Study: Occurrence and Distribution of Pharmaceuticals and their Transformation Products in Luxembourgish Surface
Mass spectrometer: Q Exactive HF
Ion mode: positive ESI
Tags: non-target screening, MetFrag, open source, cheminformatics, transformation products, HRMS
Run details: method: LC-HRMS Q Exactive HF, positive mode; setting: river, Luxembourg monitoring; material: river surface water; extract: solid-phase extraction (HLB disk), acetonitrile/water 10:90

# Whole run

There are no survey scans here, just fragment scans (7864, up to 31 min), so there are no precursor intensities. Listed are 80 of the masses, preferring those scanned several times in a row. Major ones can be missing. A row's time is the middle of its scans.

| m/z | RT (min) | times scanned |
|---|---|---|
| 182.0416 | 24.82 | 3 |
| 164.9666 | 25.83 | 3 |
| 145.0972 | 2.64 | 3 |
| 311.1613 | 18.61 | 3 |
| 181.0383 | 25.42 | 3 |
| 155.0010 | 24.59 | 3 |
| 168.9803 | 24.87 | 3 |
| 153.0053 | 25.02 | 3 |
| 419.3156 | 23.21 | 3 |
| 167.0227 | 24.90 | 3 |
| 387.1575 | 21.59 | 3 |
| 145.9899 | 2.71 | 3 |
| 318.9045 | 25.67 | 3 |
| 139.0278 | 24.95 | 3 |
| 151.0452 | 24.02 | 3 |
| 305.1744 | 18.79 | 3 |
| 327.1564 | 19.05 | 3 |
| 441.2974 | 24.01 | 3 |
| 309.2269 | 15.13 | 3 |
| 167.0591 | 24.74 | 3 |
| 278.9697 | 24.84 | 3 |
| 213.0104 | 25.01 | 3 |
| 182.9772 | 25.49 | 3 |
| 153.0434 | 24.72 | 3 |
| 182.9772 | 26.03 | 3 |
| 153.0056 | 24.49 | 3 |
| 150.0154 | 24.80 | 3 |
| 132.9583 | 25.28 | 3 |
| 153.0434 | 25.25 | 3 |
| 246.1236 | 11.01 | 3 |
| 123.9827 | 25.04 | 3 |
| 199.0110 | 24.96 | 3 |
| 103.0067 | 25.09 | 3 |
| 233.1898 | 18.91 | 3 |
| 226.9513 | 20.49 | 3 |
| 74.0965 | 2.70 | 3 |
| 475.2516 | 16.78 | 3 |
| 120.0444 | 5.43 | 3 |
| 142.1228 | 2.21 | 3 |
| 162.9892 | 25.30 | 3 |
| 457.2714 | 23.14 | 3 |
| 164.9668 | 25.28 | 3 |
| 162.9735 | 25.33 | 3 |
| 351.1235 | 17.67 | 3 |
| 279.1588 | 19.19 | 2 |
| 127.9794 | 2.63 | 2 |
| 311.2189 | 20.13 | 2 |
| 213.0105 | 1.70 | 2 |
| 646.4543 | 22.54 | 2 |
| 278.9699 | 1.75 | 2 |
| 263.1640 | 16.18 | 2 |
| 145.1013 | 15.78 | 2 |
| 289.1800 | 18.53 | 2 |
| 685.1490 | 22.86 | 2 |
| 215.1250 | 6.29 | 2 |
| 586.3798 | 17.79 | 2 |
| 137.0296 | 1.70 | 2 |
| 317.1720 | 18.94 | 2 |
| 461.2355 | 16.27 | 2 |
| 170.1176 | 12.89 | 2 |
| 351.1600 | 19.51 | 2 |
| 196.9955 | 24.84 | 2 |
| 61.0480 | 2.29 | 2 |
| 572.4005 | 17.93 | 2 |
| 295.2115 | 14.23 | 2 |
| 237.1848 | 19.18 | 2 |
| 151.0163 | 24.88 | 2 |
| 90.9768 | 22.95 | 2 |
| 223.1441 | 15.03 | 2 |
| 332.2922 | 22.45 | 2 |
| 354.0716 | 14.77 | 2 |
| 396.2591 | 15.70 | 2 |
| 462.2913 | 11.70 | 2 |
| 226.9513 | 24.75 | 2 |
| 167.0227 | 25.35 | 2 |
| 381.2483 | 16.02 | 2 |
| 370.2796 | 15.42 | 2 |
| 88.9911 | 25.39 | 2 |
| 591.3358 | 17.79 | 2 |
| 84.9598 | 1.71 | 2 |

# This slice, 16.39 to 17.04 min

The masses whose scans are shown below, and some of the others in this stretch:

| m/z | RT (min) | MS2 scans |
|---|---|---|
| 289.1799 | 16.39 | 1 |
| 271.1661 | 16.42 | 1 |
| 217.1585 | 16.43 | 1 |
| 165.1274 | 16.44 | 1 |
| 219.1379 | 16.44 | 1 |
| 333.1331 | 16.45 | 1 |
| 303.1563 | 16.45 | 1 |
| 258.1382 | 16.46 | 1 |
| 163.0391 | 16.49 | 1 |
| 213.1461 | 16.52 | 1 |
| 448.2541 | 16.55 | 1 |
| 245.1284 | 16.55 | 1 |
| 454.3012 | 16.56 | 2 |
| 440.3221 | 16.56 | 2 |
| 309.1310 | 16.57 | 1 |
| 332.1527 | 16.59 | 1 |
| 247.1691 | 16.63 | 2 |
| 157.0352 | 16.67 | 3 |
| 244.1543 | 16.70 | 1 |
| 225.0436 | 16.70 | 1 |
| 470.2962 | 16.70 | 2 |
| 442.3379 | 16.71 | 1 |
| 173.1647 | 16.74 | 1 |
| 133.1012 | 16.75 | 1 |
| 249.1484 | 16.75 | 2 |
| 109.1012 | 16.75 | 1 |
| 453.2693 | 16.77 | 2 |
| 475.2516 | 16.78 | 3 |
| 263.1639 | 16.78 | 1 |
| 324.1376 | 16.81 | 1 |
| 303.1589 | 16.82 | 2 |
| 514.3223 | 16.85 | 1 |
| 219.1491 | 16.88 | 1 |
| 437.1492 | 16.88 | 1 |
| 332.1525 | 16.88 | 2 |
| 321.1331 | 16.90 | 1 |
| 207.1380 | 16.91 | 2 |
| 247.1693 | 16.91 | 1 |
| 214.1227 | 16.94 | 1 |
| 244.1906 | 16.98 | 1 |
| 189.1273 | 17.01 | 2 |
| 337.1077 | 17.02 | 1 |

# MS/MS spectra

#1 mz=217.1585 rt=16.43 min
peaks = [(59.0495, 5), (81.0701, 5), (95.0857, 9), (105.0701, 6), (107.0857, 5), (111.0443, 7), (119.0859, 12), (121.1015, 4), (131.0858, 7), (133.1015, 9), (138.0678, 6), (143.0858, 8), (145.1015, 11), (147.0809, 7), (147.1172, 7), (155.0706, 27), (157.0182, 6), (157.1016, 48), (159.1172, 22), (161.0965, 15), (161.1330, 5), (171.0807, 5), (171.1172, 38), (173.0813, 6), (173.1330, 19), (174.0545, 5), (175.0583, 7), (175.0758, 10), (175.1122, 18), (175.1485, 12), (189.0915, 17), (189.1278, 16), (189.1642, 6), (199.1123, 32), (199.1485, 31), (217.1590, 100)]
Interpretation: Composition C15H21O+; not identified further. Confidence 1.00.
Peaks: 217.1590: C15H21O+ precursor | 199.1485: C15H19+ (H2O lost) | 189.1642: C14H21+ (CO lost) | 189.1278: C13H17O+ (C2H4 lost) | 175.1485: C13H19+ (C2H2O lost) | 175.1122: C12H15O+ (C3H6 lost) | 173.1330: C13H17+ (C2H4O lost) | 171.1172: C13H15+ (C2H6O lost) | 161.1330: C12H17+ (C3H4O lost) | 161.0965: C11H13O+ (C4H8 lost) | 159.1172: C12H15+ (C3H6O lost) | 157.1016: C12H13+ (C3H8O lost) | 147.1172: C11H15+ (C4H6O lost) | 147.0809: C10H11O+ (C5H10 lost) | 145.1015: C11H13+ (C4H8O lost) | 143.0858: C11H11+ (C4H10O lost) | 133.1015: C10H13+ (C5H8O lost) | 131.0858: C10H11+ (C5H10O lost) | 121.1015: C9H13+ (C6H8O lost) | 119.0859: C9H11+ (C6H10O lost) | 107.0857: C8H11+ | 105.0701: C8H9+ | 95.0857: C7H11+ | 81.0701: C6H9+ | 59.0495: C3H7O+

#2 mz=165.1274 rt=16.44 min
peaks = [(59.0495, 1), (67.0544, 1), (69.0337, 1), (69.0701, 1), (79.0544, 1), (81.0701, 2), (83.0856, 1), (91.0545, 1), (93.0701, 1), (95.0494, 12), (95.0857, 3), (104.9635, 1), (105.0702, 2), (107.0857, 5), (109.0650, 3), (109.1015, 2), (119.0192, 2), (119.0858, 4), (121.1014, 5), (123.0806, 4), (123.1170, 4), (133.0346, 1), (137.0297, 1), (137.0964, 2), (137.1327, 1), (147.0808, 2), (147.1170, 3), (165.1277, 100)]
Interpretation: Composition C11H17O+; not identified further. Confidence 1.00.
Peaks: 165.1277: C11H17O+ precursor | 147.1170: C11H15+ (H2O lost) | 137.1327: C10H17+ (CO lost) | 137.0964: C9H13O+ (C2H4 lost) | 123.1170: C9H15+ (C2H2O lost) | 123.0806: C8H11O+ (C3H6 lost) | 121.1014: C9H13+ (C2H4O lost) | 119.0858: C9H11+ (C2H6O lost) | 109.1015: C8H13+ (C3H4O lost) | 109.0650: C7H9O+ (C4H8 lost) | 107.0857: C8H11+ (C3H6O lost) | 105.0702: C8H9+ (C3H8O lost) | 95.0857: C7H11+ (C4H6O lost) | 95.0494: C6H7O+ (C5H10 lost) | 93.0701: C7H9+ (C4H8O lost) | 91.0545: C7H7+ (C4H10O lost) | 83.0856: C6H11+ (C5H6O lost) | 81.0701: C6H9+ (C5H8O lost) | 79.0544: C6H7+ (C5H10O lost) | 69.0701: C5H9+ (C6H8O lost) | 69.0337: C4H5O+ (C7H12 lost) | 67.0544: C5H7+ (C6H10O lost) | 59.0495: C3H7O+

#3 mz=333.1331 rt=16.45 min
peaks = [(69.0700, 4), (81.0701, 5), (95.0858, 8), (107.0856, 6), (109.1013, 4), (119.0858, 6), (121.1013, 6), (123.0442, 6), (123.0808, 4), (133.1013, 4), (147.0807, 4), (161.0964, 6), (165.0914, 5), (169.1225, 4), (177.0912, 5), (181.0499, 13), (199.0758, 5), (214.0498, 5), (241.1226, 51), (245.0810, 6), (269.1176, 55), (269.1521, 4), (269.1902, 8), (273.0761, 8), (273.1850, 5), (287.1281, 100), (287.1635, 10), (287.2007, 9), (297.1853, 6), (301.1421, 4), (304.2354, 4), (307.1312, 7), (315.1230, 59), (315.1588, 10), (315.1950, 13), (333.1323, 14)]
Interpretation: Ion C18H21O6+, likely [M+H]+ of C18H20O6; structure open. Confidence 0.84.
Peaks: 333.1323: C18H21O6+ precursor | 315.1230: C18H19O5+ (H2O lost) | 287.1281: C17H19O4+ (CH2O2 lost) | 273.0761: C15H13O5+ (C3H8O lost) | 269.1176: C17H17O3+ (CH2O2 + H2O lost) | 245.0810: C14H13O4+ (C4H8O2 lost) | 241.1226: C16H17O2+ (C2H4O4 lost) | 199.0758: C13H11O2+ | 181.0499: C9H9O4+ | 177.0912: C11H13O2+ | 169.1225: C10H17O2+ | 165.0914: C10H13O2+ | 161.0964: C11H13O+ | 147.0807: C10H11O+ | 133.1013: C10H13+ | 123.0808: C8H11O+ | 123.0442: C7H7O2+ | 121.1013: C9H13+ | 119.0858: C9H11+ | 109.1013: C8H13+ | 107.0856: C8H11+ | 95.0858: C7H11+ | 81.0701: C6H9+ | 69.0700: C5H9+
Possible structures for C18H20O6 [M+H]+ (probability): CC1(C)Oc2cc(CC(=O)O)cc(O)c2C2C=C(C(=O)O)CCC21, p=23% | not listed, p=77%

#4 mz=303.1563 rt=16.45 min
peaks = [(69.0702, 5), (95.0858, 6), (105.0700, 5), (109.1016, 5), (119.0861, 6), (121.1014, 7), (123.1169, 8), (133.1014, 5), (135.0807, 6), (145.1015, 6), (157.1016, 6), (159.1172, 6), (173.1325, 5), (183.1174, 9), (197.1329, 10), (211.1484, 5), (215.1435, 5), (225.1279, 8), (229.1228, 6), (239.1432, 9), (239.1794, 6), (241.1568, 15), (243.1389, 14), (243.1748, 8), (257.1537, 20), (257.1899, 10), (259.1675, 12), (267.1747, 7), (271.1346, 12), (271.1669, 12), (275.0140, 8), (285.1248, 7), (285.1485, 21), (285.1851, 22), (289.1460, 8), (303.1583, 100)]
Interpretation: Ion C16H24NaO4+, likely [M+Na]+ of C16H24O4; structure open. A better scan would help confirm this. Confidence 0.91.
Peaks: 303.1583: C16H24NaO4+ precursor | 259.1675: C15H24NaO2+ (CO2 lost) | 243.1389: C16H19O2+ | 241.1568: C15H22NaO+ (CH2O3 lost) | 229.1228: C15H17O2+ | 225.1279: C16H17O+ | 215.1435: C15H19O+ | 211.1484: C16H19+ | 197.1329: C15H17+ | 183.1174: C14H15+ | 173.1325: C13H17+ | 159.1172: C12H15+ | 157.1016: C12H13+ | 145.1015: C11H13+ | 135.0807: C9H11O+ | 133.1014: C10H13+ | 123.1169: C9H15+ | 121.1014: C9H13+ | 119.0861: C9H11+ | 109.1016: C8H13+ | 105.0700: C8H9+ | 95.0858: C7H11+ | 69.0702: C5H9+

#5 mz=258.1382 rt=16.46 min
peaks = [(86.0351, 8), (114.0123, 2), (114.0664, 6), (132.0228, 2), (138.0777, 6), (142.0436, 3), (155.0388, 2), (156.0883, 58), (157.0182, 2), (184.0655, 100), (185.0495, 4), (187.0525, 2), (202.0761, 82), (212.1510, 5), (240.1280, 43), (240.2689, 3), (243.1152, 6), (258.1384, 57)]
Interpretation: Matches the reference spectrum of Terbutrynesulfoxide. Formula C10H19N5OS, ion [M+H]+, structure CCNc1nc(NC(C)(C)C)nc(S(C)=O)n1.
Peaks: 258.1384: C10H20N5OS+ precursor | 240.1280: C10H18N5S+ (H2O lost) | 212.1510: C9H18N5O+ (CH2S lost) | 202.0761: C6H12N5OS+ (C4H8 lost) | 185.0495: C6H9N4OS+ (C4H11N lost) | 184.0655: C6H10N5S+ (C4H10O lost) | 157.0182: C4H5N4OS+ | 156.0883: C5H10N5O+ | 155.0388: C5H7N4S+ | 142.0436: C5H8N3S+ | 138.0777: C5H8N5+ | 132.0228: C3H6N3OS+ | 114.0664: C4H8N3O+

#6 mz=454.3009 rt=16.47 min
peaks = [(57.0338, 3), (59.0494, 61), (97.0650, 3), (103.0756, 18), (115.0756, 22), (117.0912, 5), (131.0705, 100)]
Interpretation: Tentative composition C21H44NO9+. Confidence 0.64.
Peaks: 131.0705: C6H11O3+ | 117.0912: C6H13O2+ | 115.0756: C6H11O2+ | 103.0756: C5H11O2+ | 59.0494: C3H7O+

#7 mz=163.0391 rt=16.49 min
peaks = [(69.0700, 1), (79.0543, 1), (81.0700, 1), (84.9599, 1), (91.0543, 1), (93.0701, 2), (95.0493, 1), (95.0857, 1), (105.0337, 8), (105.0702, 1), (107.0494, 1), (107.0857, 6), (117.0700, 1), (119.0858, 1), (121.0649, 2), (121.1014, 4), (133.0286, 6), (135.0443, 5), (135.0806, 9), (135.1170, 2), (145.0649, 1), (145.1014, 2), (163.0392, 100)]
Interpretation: Composition C9H7O3+; not identified further.

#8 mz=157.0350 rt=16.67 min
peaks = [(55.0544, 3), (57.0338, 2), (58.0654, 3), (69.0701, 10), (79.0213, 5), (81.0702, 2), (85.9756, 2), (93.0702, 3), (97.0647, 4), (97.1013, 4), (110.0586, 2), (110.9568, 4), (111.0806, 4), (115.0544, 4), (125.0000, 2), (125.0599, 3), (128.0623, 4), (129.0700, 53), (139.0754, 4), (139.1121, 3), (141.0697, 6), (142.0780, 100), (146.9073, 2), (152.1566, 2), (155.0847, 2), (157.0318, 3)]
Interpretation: Tentative composition C4H13O2S2+. Another ion of the same compound would help confirm this.

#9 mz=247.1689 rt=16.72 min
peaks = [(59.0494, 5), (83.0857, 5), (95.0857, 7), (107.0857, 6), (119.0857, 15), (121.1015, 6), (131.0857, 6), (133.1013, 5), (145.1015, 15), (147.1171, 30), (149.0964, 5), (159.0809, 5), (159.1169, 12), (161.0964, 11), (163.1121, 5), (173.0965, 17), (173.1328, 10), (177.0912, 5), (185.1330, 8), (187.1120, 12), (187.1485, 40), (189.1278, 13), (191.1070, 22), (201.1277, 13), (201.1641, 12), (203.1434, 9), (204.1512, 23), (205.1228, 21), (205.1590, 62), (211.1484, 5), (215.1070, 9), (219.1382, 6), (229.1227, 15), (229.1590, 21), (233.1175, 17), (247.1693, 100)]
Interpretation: Composition C16H23O2+; not identified further. Confidence 0.99.
Peaks: 247.1693: C16H23O2+ precursor | 229.1590: C16H21O+ (H2O lost) | 219.1382: C14H19O2+ (C2H4 lost) | 211.1484: C16H19+ (2 H2O lost) | 205.1590: C14H21O+ (C2H2O lost) | 205.1228: C13H17O2+ (C3H6 lost) | 204.1512: C14H20O+• | 203.1434: C14H19O+ (C2H4O lost) | 201.1641: C15H21+ (CH2O2 lost) | 201.1277: C14H17O+ (C2H6O lost) | 191.1070: C12H15O2+ (C4H8 lost) | 189.1278: C13H17O+ (C3H6O lost) | 187.1485: C14H19+ (C2H4O2 lost) | 187.1120: C13H15O+ (C3H8O lost) | 185.1330: C14H17+ (C2H6O2 lost) | 177.0912: C11H13O2+ (C5H10 lost) | 173.1328: C13H17+ (C3H6O2 lost) | 173.0965: C12H13O+ (C4H10O lost) | 163.1121: C11H15O+ (C5H8O lost) | 161.0964: C11H13O+ (C5H10O lost) | 159.1169: C12H15+ (C4H8O2 lost) | 159.0809: C11H11O+ (C5H12O lost) | 149.0964: C10H13O+ (C6H10O lost) | 147.1171: C11H15+ | 145.1015: C11H13+ | 133.1013: C10H13+ | 131.0857: C10H11+ | 121.1015: C9H13+ | 119.0857: C9H11+ | 107.0857: C8H11+ | 95.0857: C7H11+ | 83.0857: C6H11+ | 59.0494: C3H7O+

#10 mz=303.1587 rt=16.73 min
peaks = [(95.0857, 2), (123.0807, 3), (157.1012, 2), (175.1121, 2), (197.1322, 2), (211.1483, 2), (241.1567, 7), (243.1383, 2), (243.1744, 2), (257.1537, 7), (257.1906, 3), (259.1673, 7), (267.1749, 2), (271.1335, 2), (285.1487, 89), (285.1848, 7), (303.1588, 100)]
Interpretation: Composition C18H23O4+; not identified further. Confidence 1.00.
Peaks: 303.1588: C18H23O4+ precursor | 285.1487: C18H21O3+ (H2O lost) | 257.1537: C17H21O2+ (CH2O2 lost)

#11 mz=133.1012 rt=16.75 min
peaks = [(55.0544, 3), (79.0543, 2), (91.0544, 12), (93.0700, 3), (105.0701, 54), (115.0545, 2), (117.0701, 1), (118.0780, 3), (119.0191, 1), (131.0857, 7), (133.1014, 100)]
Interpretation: Composition C10H13+; not identified further. Confidence 1.00.
Peaks: 133.1014: C10H13+ precursor | 105.0701: C8H9+ (C2H4 lost) | 93.0700: C7H9+ (C3H4 lost) | 91.0544: C7H7+ (C3H6 lost) | 55.0544: C4H7+ (C6H6 lost)

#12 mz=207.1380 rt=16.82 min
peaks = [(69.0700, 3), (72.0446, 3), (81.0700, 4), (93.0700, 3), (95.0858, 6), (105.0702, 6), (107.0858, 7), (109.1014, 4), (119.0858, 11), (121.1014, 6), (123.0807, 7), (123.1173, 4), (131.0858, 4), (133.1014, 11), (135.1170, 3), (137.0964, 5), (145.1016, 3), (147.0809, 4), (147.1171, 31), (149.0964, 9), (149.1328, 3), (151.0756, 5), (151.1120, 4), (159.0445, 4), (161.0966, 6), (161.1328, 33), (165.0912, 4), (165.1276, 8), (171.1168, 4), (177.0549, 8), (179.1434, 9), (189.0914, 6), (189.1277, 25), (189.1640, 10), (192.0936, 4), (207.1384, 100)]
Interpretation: Composition C13H19O2+; not identified further. Confidence 1.00.
Peaks: 207.1384: C13H19O2+ precursor | 189.1277: C13H17O+ (H2O lost) | 179.1434: C12H19O+ (CO lost) | 171.1168: C13H15+ (2 H2O lost) | 165.1276: C11H17O+ (C2H2O lost) | 165.0912: C10H13O2+ (C3H6 lost) | 161.1328: C12H17+ (CH2O2 lost) | 161.0966: C11H13O+ (C2H6O lost) | 151.1120: C10H15O+ (C3H4O lost) | 151.0756: C9H11O2+ (C4H8 lost) | 149.1328: C11H17+ (C2H2O2 lost) | 149.0964: C10H13O+ (C3H6O lost) | 147.1171: C11H15+ (C2H4O2 lost) | 147.0809: C10H11O+ (C3H8O lost) | 145.1016: C11H13+ (C2H6O2 lost) | 137.0964: C9H13O+ (C4H6O lost) | 135.1170: C10H15+ (C3H4O2 lost) | 133.1014: C10H13+ (C3H6O2 lost) | 131.0858: C10H11+ (C3H8O2 lost) | 123.1173: C9H15+ (C4H4O2 lost) | 123.0807: C8H11O+ (C5H8O lost) | 121.1014: C9H13+ (C4H6O2 lost) | 119.0858: C9H11+ (C4H8O2 lost) | 109.1014: C8H13+ (C5H6O2 lost) | 107.0858: C8H11+ | 105.0702: C8H9+ | 95.0858: C7H11+ | 93.0700: C7H9+ | 81.0700: C6H9+ | 69.0700: C5H9+

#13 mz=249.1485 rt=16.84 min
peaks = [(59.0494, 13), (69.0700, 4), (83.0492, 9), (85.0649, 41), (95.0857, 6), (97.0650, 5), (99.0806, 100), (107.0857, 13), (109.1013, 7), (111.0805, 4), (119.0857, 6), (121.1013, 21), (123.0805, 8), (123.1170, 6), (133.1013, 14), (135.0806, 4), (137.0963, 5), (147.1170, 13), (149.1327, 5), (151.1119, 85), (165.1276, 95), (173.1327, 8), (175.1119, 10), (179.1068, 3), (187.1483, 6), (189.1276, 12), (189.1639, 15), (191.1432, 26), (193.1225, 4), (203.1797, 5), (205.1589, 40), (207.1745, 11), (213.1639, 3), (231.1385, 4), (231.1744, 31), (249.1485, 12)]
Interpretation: Composition C15H21O3+; not identified further. Confidence 1.00.
Peaks: 249.1485: C15H21O3+ precursor | 205.1589: C14H21O+ (CO2 lost) | 193.1225: C12H17O2+ (C3H4O lost) | 191.1432: C13H19O+ (C2H2O2 lost) | 189.1276: C13H17O+ (C2H4O2 lost) | 187.1483: C14H19+ (CH2O3 lost) | 175.1119: C12H15O+ (C3H6O2 lost) | 173.1327: C13H17+ (C2H4O3 lost) | 165.1276: C11H17O+ (C4H4O2 lost) | 151.1119: C10H15O+ (C5H6O2 lost) | 149.1327: C11H17+ | 147.1170: C11H15+ | 137.0963: C9H13O+ | 135.0806: C9H11O+ | 133.1013: C10H13+ | 123.1170: C9H15+ | 123.0805: C8H11O+ | 121.1013: C9H13+ | 119.0857: C9H11+ | 111.0805: C7H11O+ | 109.1013: C8H13+ | 107.0857: C8H11+ | 99.0806: C6H11O+ | 97.0650: C6H9O+ | 95.0857: C7H11+ | 85.0649: C5H9O+ | 83.0492: C5H7O+ | 69.0700: C5H9+ | 59.0494: C3H7O+

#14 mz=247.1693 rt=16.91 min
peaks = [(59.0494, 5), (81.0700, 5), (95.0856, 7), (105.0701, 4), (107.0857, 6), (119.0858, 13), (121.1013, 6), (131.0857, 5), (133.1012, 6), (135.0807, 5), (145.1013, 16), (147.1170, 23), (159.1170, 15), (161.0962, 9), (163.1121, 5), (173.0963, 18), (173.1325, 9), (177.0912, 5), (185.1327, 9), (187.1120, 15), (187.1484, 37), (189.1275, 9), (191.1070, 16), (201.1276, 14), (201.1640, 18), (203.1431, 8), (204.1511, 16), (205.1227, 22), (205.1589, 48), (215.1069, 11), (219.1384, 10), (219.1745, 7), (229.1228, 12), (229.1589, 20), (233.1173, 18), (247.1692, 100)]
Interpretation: Composition C16H23O2+; not identified further. Confidence 0.99.
Peaks: 247.1692: C16H23O2+ precursor | 229.1589: C16H21O+ (H2O lost) | 219.1745: C15H23O+ (CO lost) | 219.1384: C14H19O2+ (C2H4 lost) | 205.1589: C14H21O+ (C2H2O lost) | 205.1227: C13H17O2+ (C3H6 lost) | 204.1511: C14H20O+• | 203.1431: C14H19O+ (C2H4O lost) | 201.1640: C15H21+ (CH2O2 lost) | 201.1276: C14H17O+ (C2H6O lost) | 191.1070: C12H15O2+ (C4H8 lost) | 189.1275: C13H17O+ (C3H6O lost) | 187.1484: C14H19+ (C2H4O2 lost) | 187.1120: C13H15O+ (C3H8O lost) | 185.1327: C14H17+ (C2H6O2 lost) | 177.0912: C11H13O2+ (C5H10 lost) | 173.1325: C13H17+ (C3H6O2 lost) | 173.0963: C12H13O+ (C4H10O lost) | 163.1121: C11H15O+ (C5H8O lost) | 161.0962: C11H13O+ (C5H10O lost) | 159.1170: C12H15+ (C4H8O2 lost) | 147.1170: C11H15+ | 145.1013: C11H13+ | 135.0807: C9H11O+ | 133.1012: C10H13+ | 131.0857: C10H11+ | 121.1013: C9H13+ | 119.0858: C9H11+ | 107.0857: C8H11+ | 105.0701: C8H9+ | 95.0856: C7H11+ | 81.0700: C6H9+ | 59.0494: C3H7O+

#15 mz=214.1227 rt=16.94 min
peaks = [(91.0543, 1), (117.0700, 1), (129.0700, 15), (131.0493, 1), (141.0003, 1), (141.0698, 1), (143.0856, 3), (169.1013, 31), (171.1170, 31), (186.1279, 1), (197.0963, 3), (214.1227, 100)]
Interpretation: Composition C14H16NO+; not identified further. Confidence 1.00.
Peaks: 214.1227: C14H16NO+ precursor | 197.0963: C14H13O+ (NH3 lost) | 171.1170: C13H15+ (HNCO lost) | 169.1013: C13H13+ (CH3NO lost) | 143.0856: C11H11+ (C3H5NO lost) | 129.0700: C10H9+ (C4H7NO lost)

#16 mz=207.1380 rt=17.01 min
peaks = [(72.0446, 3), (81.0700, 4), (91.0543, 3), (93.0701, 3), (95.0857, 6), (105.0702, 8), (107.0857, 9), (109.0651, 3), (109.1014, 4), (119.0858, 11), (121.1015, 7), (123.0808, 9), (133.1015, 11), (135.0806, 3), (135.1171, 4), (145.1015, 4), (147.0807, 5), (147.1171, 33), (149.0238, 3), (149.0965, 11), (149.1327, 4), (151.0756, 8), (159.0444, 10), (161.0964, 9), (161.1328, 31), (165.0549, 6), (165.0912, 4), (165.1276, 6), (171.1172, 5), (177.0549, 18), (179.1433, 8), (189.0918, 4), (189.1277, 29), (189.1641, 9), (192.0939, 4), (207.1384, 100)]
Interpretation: Composition C13H19O2+; not identified further. Confidence 1.00.
Peaks: 207.1384: C13H19O2+ precursor | 189.1277: C13H17O+ (H2O lost) | 179.1433: C12H19O+ (CO lost) | 171.1172: C13H15+ (2 H2O lost) | 165.1276: C11H17O+ (C2H2O lost) | 165.0912: C10H13O2+ (C3H6 lost) | 161.1328: C12H17+ (CH2O2 lost) | 161.0964: C11H13O+ (C2H6O lost) | 151.0756: C9H11O2+ (C4H8 lost) | 149.1327: C11H17+ (C2H2O2 lost) | 149.0965: C10H13O+ (C3H6O lost) | 147.1171: C11H15+ (C2H4O2 lost) | 147.0807: C10H11O+ (C3H8O lost) | 145.1015: C11H13+ (C2H6O2 lost) | 135.1171: C10H15+ (C3H4O2 lost) | 135.0806: C9H11O+ (C4H8O lost) | 133.1015: C10H13+ (C3H6O2 lost) | 123.0808: C8H11O+ (C5H8O lost) | 121.1015: C9H13+ (C4H6O2 lost) | 119.0858: C9H11+ (C4H8O2 lost) | 109.1014: C8H13+ (C5H6O2 lost) | 109.0651: C7H9O+ (C6H10O lost) | 107.0857: C8H11+ | 105.0702: C8H9+ | 95.0857: C7H11+ | 93.0701: C7H9+ | 91.0543: C7H7+ | 81.0700: C6H9+

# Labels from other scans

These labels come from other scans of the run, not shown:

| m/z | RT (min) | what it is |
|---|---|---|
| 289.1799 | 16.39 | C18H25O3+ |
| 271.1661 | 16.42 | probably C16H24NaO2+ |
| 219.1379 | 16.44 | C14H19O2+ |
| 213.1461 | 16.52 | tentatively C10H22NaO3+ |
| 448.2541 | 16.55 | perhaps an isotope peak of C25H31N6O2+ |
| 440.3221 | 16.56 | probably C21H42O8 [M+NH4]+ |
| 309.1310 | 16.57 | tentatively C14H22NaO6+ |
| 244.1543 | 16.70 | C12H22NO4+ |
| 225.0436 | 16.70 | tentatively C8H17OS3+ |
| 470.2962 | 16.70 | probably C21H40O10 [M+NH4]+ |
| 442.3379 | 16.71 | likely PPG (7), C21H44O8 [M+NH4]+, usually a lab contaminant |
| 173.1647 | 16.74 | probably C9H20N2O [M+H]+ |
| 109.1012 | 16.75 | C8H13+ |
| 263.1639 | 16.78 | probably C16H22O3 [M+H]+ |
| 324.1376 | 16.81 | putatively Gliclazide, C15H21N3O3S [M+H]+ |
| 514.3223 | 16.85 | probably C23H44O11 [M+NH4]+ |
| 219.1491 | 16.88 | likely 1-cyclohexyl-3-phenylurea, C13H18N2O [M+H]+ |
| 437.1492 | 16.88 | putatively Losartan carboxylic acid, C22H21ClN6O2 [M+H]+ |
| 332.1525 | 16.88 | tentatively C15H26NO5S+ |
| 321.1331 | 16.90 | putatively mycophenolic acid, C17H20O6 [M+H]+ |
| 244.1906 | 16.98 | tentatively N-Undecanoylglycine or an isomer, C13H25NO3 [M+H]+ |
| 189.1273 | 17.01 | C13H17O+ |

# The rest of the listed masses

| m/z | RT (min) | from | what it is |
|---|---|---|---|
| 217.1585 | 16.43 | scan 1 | C15H21O+ |
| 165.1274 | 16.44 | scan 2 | C11H17O+ |
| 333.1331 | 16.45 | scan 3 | probably C18H20O6 [M+H]+ |
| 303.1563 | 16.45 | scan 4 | probably C16H24O4 [M+Na]+ |
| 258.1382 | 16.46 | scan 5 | putatively Terbutrynesulfoxide, C10H19N5OS [M+H]+ |
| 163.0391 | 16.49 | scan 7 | probably C9H7O3+ |
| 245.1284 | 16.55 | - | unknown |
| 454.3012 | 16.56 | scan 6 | tentatively C21H44NO9+ |
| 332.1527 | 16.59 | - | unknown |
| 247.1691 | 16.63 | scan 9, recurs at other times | C16H23O2+ (perhaps background, or a peak's tail) |
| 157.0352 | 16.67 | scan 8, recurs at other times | tentatively C4H13O2S2+ (perhaps background, or a peak's tail) |
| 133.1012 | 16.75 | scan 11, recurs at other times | C10H13+ (perhaps background, or a peak's tail) |
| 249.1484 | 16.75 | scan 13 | C15H21O3+ |
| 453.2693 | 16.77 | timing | probably [M+H]+ of the molecule that gives 470.2962 (C21H40O10) |
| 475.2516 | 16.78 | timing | probably [M+Na]+ of the molecule that gives 470.2962 (C21H40O10) |
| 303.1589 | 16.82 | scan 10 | C18H23O4+ |
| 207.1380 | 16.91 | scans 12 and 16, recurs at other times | C13H19O2+ (perhaps background, or a peak's tail) |
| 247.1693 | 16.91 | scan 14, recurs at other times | C16H23O2+ (perhaps background, or a peak's tail) |
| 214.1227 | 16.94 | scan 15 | C14H16NO+ |
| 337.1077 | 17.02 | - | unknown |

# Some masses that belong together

- At 16.70 min, 3 masses probably come from one molecule, C21H40O10: 470.2962 [M+NH4]+, 453.2693 [M+H]+ and 475.2516 [M+Na]+.